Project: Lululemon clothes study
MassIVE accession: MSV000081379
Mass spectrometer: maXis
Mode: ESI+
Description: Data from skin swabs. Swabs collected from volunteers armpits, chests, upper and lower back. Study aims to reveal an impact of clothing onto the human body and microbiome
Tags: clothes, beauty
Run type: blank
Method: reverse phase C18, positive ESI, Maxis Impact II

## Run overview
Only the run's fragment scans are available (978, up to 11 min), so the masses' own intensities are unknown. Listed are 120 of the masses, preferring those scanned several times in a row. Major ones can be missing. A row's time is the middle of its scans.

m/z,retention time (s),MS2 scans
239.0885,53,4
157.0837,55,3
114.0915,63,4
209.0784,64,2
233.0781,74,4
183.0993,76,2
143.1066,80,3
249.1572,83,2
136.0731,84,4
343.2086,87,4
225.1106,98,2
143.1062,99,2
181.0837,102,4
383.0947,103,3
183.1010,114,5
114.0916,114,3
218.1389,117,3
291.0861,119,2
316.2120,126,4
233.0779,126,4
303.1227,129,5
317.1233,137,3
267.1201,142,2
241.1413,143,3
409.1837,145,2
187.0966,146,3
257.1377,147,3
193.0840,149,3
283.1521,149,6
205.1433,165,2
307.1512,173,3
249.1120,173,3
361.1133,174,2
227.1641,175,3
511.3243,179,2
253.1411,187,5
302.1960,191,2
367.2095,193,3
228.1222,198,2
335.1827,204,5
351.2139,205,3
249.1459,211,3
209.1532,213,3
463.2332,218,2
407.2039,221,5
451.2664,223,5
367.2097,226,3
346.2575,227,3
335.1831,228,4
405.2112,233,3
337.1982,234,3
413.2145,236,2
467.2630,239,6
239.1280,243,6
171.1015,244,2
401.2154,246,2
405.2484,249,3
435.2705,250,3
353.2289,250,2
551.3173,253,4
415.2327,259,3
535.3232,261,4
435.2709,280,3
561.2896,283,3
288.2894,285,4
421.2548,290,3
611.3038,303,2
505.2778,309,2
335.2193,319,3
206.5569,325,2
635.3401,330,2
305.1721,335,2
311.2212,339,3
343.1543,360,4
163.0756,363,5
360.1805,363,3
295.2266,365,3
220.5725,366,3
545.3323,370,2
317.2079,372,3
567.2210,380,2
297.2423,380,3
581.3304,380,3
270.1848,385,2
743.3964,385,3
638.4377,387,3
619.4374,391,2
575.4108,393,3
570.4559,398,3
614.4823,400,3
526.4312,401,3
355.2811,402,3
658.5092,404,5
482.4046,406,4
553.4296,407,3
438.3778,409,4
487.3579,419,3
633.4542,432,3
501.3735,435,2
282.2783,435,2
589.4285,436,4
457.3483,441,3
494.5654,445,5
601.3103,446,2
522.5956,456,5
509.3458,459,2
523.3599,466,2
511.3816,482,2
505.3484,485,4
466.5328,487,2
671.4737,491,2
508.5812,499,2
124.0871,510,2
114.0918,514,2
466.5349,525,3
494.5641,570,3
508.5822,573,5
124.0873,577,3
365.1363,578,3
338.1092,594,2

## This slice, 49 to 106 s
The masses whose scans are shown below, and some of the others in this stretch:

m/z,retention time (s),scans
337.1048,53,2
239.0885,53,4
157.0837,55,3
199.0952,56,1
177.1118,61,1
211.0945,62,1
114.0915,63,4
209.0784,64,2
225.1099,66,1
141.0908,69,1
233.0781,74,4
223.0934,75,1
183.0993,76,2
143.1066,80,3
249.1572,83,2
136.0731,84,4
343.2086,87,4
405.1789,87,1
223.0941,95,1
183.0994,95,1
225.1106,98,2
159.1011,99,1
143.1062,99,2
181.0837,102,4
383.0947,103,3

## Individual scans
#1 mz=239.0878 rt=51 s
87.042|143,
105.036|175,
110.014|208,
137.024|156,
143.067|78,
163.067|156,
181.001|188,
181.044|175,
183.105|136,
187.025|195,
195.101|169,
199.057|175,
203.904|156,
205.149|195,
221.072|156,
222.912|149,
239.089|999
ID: Ion formula probably C10H16NaO5+. This ion alone may not settle the call.

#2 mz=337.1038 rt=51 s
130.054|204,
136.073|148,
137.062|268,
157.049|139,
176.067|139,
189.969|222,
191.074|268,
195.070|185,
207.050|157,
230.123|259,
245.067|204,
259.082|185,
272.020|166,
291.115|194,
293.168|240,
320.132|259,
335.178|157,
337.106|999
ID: Ion formula probably C18H18NaO5+. This ion alone may not settle the call. Much of the strong signal is not assigned to this ion.

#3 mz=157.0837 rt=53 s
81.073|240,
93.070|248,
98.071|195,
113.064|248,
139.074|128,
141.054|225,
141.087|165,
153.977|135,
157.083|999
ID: Ion formula probably C6H14NaO3+. A better scan would help confirm this.

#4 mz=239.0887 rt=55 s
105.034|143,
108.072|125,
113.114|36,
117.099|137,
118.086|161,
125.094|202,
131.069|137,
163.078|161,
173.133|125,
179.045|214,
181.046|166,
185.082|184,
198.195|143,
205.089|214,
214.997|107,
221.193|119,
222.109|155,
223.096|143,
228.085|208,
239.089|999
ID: Ion formula probably C10H16NaO5+. This ion alone may not settle the call.

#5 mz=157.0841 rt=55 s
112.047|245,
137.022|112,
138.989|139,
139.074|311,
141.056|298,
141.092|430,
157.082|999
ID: Ion formula probably C6H14NaO3+. A better scan would help confirm this.

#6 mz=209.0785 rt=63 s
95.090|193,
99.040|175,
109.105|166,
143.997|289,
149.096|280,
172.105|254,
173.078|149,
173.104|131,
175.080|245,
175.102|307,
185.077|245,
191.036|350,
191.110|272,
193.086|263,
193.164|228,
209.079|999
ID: Ion formula probably C9H14NaO4+. This ion alone may not settle the call. Much of the strong signal is not assigned to this ion.

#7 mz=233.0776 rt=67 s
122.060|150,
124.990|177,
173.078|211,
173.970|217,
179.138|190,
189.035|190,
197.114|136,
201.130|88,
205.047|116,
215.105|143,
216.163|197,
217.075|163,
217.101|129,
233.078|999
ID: Ion formula probably C11H14NaO4+. This ion alone may not settle the call.

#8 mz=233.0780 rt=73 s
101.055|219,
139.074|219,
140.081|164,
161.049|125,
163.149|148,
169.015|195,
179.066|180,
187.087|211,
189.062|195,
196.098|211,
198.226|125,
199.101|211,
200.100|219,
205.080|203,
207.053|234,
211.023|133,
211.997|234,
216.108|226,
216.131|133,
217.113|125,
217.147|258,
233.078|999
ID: Ion formula probably C11H14NaO4+. A better scan would help confirm this. Much of the strong signal is not assigned to this ion.

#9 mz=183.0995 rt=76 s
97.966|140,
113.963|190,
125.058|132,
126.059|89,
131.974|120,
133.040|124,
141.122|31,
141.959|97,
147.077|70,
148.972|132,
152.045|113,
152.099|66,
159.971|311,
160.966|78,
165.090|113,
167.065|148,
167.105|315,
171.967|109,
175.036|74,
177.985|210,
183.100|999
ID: Ion formula probably C10H15O3+. A better scan would help confirm this. Much of the strong signal is not assigned to this ion.

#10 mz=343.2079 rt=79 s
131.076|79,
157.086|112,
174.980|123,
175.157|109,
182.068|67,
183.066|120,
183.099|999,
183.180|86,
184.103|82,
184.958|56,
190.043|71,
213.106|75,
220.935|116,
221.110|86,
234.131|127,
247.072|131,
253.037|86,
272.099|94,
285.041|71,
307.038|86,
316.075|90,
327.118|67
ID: Composition C16H32NaO6+; not identified further. A better scan would help confirm this. (p = 0.95).
Annotated peaks:
  157.086 C8H13O3+
  183.099 C8H16NaO3+

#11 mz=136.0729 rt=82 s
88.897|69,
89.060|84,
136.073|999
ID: Ion formula probably C3H10N3O3+. A better scan would help confirm this. (p = 0.75).
Structure candidates for C3H9N3O3 [M+H]+, most likely first:
  1,3,5-triazinane-1,3,5-triol, ON1CN(O)CN(O)C1: 29%
  1,3,5-trioxido-1,3,5-triazinane-1,3,5-triium, [O-][NH+]1C[NH+]([O-])C[NH+]([O-])C1: 3%
  not listed: 68%

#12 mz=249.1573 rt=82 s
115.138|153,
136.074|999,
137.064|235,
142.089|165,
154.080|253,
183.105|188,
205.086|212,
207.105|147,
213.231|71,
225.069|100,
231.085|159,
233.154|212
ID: Composition C12H22N2NaO2+; not identified further. A better scan would help confirm this. Much of the strong signal is not assigned to this ion.

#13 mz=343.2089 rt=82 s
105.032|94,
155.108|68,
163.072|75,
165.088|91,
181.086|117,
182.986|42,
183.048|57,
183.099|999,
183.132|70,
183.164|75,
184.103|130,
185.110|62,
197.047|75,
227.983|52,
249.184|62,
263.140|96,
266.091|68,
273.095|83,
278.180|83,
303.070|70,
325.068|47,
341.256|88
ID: Ion formula probably C16H32NaO6+. (p = 0.54).
Annotated peaks:
  155.108 C9H15O2+
  165.088 C8H14NaO2+
  181.086 C10H13O3+
  183.099 C8H16NaO3+

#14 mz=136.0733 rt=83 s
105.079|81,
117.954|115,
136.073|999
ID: Ion formula probably C6H11NNaO+. A better scan would help confirm this.

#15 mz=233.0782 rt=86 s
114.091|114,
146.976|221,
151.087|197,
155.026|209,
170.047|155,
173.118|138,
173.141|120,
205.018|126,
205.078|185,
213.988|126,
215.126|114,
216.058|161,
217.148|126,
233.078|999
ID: Ion formula probably C11H14NaO4+. A better scan would help confirm this. Much of the strong signal is not assigned to this ion.

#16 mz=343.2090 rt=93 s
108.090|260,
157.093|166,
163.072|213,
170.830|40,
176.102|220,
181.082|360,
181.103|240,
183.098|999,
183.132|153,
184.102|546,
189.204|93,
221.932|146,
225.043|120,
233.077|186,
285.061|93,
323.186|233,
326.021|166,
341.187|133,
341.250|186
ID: Composition C16H32NaO6+; not identified further. A better scan would help confirm this.

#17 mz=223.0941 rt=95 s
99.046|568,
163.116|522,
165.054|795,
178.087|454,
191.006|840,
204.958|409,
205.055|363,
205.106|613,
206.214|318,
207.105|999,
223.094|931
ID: Ion formula probably C10H16NaO4+. The call may need more than this one scan. Much of the strong signal is not assigned to this ion.

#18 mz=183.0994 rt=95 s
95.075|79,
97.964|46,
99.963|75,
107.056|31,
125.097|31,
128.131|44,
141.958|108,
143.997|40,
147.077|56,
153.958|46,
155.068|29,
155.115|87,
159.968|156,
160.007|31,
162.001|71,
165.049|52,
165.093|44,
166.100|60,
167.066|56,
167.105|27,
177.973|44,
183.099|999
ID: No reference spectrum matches. No formula scored well. Neutral losses: C2H4 to 155.068, 2 H2O to 147.077.

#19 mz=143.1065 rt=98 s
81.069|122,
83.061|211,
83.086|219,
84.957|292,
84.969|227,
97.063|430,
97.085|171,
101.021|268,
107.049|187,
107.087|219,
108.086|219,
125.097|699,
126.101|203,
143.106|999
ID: C8H15O2+; most likely C8H14O2 as [M+H]+. No structure assigned.

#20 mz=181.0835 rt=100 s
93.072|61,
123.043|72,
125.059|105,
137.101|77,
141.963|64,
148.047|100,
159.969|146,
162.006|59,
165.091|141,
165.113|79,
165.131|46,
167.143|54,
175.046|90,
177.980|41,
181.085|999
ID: Reads as inorganic or metal-containing ion. A better scan would help confirm this. (p = 0.78)

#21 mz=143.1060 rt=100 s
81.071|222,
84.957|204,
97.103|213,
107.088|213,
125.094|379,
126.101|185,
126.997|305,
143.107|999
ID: C8H15O2+; most likely C8H14O2 as [M+H]+. No structure assigned.

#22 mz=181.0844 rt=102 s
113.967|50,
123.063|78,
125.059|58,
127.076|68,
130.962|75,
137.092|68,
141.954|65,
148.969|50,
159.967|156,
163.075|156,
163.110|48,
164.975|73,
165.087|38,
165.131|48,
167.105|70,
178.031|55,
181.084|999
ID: Composition C8H14NaO3+; not identified further. This ion alone may not settle the call.

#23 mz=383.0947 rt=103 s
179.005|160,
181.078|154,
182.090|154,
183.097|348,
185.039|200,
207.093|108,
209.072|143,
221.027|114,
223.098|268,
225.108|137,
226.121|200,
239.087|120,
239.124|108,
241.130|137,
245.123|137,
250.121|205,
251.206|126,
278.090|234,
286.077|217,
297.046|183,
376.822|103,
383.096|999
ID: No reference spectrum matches. Candidate ion formulas, none certain: C18H18ClF2N2O3+, score 0.21.

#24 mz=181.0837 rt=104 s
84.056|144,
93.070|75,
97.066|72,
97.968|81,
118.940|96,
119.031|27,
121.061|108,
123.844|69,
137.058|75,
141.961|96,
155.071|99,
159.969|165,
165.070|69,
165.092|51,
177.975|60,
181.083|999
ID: Ion formula probably C8H14NaO3+. This ion alone may not settle the call.

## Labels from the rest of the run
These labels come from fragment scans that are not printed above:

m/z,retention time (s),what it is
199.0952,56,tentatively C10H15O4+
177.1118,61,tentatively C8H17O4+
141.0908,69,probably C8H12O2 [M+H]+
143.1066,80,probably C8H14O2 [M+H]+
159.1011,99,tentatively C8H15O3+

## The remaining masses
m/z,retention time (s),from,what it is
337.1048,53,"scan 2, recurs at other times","tentatively C18H18NaO5+ (the spectrum may be mixed) (perhaps background, or a peak's tail)"
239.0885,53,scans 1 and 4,tentatively C10H16NaO5+
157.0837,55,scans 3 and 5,tentatively C6H14NaO3+
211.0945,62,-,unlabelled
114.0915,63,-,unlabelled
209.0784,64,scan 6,tentatively C9H14NaO4+ (the spectrum may be mixed)
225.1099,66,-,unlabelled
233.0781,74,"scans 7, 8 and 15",tentatively C11H14NaO4+
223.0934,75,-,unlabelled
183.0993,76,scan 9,tentatively C10H15O3+ (the spectrum may be mixed)
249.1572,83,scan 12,probably C12H22N2NaO2+ (the spectrum may be mixed)
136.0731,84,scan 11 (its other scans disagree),tentatively C3H10N3O3+
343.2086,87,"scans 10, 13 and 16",probably C16H32NaO6+
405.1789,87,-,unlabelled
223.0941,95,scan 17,tentatively C10H16NaO4+ (the spectrum may be mixed)
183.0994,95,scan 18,unlabelled
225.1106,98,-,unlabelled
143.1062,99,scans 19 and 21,probably C8H14O2 [M+H]+
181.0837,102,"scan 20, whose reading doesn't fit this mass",unlabelled
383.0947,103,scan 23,unlabelled